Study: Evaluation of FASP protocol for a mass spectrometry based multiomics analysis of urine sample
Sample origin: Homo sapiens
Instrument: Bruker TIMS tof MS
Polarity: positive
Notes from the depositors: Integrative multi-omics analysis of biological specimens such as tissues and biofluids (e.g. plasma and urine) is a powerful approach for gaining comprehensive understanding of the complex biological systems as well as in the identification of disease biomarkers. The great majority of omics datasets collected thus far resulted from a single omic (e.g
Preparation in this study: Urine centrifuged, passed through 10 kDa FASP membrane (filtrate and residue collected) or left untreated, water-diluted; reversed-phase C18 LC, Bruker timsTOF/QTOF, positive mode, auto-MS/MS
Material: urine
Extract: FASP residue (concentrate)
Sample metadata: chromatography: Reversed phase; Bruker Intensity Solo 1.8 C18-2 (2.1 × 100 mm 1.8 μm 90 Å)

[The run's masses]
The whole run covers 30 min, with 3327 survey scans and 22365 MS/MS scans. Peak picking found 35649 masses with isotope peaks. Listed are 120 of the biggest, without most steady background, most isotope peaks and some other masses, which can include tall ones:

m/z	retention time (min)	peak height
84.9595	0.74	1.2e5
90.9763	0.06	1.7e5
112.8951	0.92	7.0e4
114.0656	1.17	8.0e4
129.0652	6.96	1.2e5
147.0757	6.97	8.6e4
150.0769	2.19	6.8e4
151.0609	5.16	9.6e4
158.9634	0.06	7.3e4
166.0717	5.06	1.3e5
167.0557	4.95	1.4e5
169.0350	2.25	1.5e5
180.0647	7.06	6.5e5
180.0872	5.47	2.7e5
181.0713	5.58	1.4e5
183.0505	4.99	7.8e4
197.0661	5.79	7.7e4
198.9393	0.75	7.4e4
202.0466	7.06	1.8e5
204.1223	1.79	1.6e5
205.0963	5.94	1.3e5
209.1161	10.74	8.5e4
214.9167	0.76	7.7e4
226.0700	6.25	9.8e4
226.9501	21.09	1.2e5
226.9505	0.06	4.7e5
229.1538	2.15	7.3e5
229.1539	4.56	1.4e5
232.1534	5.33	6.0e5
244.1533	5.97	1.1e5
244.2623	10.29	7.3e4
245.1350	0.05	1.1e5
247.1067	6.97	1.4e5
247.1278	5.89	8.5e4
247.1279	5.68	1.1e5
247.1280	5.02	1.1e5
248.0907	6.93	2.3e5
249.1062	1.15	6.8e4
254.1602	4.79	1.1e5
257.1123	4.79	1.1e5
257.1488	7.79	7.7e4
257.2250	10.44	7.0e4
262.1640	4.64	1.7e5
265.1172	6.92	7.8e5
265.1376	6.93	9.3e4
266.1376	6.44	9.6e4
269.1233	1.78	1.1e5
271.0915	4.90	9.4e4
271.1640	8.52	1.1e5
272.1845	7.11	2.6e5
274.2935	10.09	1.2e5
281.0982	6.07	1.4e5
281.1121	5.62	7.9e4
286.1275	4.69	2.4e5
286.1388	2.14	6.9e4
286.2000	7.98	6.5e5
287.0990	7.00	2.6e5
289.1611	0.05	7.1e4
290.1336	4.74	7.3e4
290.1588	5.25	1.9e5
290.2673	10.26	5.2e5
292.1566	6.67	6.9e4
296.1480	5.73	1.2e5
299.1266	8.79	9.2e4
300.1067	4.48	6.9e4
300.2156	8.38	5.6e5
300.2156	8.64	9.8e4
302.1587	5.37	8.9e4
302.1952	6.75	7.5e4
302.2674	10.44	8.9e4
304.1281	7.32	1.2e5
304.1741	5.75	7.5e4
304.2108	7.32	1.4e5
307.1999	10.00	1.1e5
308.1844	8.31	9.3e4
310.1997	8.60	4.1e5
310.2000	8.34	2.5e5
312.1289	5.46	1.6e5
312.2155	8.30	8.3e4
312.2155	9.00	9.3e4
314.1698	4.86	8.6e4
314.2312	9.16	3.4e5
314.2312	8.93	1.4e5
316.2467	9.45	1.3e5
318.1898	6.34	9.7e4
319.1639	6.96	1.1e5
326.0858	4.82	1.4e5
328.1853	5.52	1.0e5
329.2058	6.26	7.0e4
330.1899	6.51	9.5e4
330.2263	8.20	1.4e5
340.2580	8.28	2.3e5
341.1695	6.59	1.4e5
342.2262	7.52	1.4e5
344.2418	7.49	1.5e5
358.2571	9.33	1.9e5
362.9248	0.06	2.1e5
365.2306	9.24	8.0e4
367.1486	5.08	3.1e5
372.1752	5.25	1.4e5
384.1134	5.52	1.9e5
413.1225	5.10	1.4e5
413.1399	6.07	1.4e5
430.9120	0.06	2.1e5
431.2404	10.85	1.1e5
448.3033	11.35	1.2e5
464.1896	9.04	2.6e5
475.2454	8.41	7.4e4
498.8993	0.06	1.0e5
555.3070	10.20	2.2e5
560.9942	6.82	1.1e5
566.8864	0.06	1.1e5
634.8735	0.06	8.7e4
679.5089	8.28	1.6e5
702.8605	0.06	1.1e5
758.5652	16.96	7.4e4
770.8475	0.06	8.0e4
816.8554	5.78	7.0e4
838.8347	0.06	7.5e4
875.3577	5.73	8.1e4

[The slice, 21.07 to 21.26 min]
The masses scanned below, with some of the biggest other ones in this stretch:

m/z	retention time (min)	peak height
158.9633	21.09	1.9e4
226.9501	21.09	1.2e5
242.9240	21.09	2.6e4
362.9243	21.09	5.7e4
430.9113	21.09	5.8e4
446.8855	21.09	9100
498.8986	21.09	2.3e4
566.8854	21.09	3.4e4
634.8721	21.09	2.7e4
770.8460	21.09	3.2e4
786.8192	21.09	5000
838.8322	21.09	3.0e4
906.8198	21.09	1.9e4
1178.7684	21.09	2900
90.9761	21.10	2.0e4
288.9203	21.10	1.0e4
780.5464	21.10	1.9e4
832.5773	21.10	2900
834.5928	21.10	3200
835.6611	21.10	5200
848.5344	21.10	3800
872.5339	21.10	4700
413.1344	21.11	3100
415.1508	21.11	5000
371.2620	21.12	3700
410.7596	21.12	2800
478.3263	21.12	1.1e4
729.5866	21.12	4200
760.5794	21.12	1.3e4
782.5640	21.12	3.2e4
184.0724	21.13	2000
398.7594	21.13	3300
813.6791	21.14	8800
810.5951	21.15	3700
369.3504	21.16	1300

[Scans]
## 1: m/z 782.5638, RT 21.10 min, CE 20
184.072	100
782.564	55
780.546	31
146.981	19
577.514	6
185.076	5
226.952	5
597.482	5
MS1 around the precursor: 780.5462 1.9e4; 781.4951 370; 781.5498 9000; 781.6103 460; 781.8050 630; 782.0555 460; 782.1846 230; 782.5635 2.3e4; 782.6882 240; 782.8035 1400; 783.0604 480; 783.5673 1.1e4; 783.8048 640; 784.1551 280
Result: The ion is C42H82NNaO8P+. Confidence 0.97. Class: Glycerophospholipids. Another ion of the same compound would help confirm this.
Assigned peaks:
- 146.981: C2H5NaO4P+
- 577.514: C35H70NaO4+
- 782.564: C42H82NNaO8P+ precursor

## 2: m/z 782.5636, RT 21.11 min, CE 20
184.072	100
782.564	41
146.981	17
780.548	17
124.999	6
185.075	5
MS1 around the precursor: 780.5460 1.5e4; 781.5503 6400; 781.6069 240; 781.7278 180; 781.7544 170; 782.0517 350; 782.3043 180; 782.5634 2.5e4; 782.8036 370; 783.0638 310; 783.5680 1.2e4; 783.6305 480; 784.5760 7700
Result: Best ion formula, uncertain: C44H81NO8P+. Confidence 0.70. Class: Glycerophospholipids.
Assigned peaks:
- 124.999: C2H6O4P+
- 184.072: C5H15NO4P+
- 782.564: C44H81NO8P+ precursor

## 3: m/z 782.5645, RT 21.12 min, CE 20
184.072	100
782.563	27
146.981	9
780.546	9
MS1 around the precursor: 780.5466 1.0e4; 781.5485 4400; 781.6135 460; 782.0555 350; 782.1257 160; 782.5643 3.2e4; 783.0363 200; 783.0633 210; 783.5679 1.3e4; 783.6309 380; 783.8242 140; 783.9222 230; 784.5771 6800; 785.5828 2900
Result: Best ion formula, uncertain: C44H81NO8P+. Confidence 0.70. Class: Glycerophospholipids.
Assigned peaks:
- 184.072: C5H15NO4P+
- 782.563: C44H81NO8P+ precursor

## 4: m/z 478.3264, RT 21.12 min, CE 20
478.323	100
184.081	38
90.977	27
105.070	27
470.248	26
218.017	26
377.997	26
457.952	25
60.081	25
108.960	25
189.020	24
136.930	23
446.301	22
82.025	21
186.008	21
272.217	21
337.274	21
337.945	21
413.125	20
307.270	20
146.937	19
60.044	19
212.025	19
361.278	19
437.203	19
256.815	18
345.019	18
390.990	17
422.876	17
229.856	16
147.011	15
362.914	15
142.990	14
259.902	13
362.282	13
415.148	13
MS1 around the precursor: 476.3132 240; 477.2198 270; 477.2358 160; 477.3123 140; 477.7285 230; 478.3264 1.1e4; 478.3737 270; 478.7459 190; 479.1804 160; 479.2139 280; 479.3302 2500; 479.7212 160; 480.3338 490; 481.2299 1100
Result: Losses from the precursor: CH4O to 446.301. Small ions: 60.081 C3H10N+, 60.044 C2H6NO+. No formula scored well. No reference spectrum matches.

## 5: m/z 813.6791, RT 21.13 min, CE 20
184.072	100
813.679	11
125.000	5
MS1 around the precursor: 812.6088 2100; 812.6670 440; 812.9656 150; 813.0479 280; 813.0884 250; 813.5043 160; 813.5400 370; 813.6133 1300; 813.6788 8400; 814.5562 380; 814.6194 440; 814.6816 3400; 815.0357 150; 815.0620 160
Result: [M+H]+ of SM 42:2;O2, C47H93N2O6P (rule-based lipid annotation). Sum composition; the individual chains are not resolved.
Assigned peaks:
- 125.000: C2H6O4P+
- 184.072: C5H15NO4P+
- 813.679: C47H94N2O6P+ precursor

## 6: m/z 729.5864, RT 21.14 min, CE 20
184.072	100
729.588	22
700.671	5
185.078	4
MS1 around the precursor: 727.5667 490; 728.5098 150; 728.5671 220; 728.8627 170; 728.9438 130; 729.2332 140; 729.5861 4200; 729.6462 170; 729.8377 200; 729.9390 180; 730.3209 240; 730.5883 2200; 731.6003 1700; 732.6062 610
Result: [M+H]+ of SM 36:2;O2, C41H81N2O6P. This scan alone may not settle the call. Confidence 0.93.
Assigned peaks:
- 184.072: C5H15NO4P+
- 729.588: C41H82N2O6P+ precursor

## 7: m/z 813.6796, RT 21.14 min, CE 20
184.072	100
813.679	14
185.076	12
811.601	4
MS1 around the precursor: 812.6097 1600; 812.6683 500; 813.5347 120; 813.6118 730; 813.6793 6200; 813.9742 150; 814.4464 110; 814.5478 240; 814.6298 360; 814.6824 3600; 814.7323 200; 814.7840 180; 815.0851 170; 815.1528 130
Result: sphingomyelin; SM 42:2;O2; C47H93N2O6P; [M+H]+.
Assigned peaks:
- 184.072: C5H15NO4P+
- 813.679: C47H94N2O6P+ precursor

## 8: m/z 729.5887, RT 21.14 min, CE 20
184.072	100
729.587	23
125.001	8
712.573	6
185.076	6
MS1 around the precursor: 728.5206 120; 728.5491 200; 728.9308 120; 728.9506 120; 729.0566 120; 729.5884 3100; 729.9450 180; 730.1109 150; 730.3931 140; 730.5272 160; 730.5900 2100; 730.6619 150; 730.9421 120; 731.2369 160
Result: sphingomyelin; SM 36:2;O2; C41H81N2O6P; [M+H]+. Sum composition; the individual chains are not resolved.
Assigned peaks:
- 184.072: C5H15NO4P+
- 729.587: C41H82N2O6P+ precursor

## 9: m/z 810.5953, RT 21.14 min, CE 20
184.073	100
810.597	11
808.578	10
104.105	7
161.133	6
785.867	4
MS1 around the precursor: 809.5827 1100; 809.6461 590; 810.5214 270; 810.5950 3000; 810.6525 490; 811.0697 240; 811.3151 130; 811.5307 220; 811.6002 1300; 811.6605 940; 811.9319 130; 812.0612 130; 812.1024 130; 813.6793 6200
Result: PC 38:4, C46H84NO8P, [M+H]+; phosphatidylcholine by its class-specific fragments.
Assigned peaks:
- 161.133: C12H17+
- 184.073: C5H15NO4P+
- 810.597: C46H85NO8P+ precursor

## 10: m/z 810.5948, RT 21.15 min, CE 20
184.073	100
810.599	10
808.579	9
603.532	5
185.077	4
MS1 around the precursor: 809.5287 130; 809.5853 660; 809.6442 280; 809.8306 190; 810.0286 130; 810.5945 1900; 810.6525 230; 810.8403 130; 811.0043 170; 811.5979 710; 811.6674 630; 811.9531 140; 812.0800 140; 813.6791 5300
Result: Likely formula C46H84NO8P ([M+H]+, ion C46H85NO8P+). Confidence 0.93. Class: Glycerophospholipids. The spectrum may be mixed.
Assigned peaks:
- 184.073: C5H15NO4P+
- 603.532: C39H71O4+
- 810.599: C46H85NO8P+ precursor

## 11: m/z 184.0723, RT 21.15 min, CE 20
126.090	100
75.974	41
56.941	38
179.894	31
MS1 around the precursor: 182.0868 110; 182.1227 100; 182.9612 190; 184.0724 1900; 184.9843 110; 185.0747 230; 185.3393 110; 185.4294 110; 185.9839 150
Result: Comes out with scan 1, which has this ion among its fragments, so it may be a piece broken off in the ion source. Without that clue: The ion is C5H15NO4P+. May be an in-source fragment. Much of the strong signal is not assigned to this ion.

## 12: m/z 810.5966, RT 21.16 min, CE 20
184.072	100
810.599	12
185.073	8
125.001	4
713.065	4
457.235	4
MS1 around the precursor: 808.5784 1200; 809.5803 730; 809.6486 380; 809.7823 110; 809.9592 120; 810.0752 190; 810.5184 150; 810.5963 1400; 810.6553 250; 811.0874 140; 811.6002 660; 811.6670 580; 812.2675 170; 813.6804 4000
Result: Level 3: PC 38:4 | C46H84NO8P | [M+H]+.
Assigned peaks:
- 184.072: C5H15NO4P+
- 810.599: C46H85NO8P+ precursor

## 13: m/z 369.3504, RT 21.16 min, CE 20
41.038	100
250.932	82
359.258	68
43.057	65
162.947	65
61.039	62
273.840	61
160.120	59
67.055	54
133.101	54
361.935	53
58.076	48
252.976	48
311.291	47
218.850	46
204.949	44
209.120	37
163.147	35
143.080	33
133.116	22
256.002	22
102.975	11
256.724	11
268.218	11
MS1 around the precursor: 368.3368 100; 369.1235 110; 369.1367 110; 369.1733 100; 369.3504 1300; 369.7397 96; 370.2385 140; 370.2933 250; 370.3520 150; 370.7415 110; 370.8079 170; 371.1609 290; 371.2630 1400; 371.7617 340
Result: Small ions: 163.147 C12H19+, 133.101 C10H13+, 41.038 C3H5+. No formula scored well. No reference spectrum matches.

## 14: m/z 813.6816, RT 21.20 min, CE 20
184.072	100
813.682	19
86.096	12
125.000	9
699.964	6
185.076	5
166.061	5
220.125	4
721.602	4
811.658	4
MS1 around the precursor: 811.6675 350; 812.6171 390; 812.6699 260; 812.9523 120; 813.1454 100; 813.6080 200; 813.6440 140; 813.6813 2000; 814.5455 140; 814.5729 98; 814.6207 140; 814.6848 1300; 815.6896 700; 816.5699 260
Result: sphingomyelin; SM 42:2;O2; C47H93N2O6P; [M+H]+.
Assigned peaks:
- 86.096: C5H12N+
- 125.000: C2H6O4P+
- 184.072: C5H15NO4P+
- 813.682: C47H94N2O6P+ precursor

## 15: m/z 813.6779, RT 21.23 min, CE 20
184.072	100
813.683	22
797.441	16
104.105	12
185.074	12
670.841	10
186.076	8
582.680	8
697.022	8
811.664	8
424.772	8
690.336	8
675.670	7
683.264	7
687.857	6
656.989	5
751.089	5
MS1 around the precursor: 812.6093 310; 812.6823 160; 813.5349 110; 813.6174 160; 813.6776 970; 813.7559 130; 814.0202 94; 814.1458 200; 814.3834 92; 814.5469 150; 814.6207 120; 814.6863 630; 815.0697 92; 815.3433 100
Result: Likely formula C47H93N2O6P ([M+H]+, ion C47H94N2O6P+). Confidence 0.93. Class: Sphingolipids. This scan alone may not settle the call. The spectrum may be mixed.
Assigned peaks:
- 184.072: C5H15NO4P+
- 813.683: C47H94N2O6P+ precursor

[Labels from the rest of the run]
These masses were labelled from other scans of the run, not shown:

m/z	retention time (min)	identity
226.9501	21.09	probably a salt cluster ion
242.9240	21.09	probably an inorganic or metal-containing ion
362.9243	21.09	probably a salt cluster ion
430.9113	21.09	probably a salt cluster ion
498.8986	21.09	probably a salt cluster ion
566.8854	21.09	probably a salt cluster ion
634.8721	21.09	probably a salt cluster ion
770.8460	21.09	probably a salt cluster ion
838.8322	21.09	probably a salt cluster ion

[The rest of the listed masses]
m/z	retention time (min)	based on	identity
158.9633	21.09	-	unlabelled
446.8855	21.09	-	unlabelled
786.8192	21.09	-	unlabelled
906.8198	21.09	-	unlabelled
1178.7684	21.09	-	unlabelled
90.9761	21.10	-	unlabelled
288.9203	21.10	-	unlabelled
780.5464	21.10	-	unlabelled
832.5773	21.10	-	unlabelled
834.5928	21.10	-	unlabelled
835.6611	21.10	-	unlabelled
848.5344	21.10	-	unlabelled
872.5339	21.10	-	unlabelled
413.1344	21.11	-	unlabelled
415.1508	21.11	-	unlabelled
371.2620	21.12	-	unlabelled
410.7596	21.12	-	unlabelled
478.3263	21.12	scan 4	unlabelled
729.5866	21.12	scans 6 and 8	likely SM 36:2;O2, C41H81N2O6P [M+H]+
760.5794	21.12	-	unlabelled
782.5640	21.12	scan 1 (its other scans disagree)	probably C42H82NNaO8P+
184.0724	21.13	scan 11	probably C5H15NO4P+ (the spectrum may be mixed)
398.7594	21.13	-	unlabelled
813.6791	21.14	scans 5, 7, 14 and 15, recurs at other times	SM 42:2;O2, C47H93N2O6P [M+H]+ (perhaps background, or a peak's tail)
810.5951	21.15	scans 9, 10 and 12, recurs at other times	PC 38:4, C46H84NO8P [M+H]+ (perhaps background, or a peak's tail)
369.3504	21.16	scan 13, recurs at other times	unlabelled (perhaps background, or a peak's tail)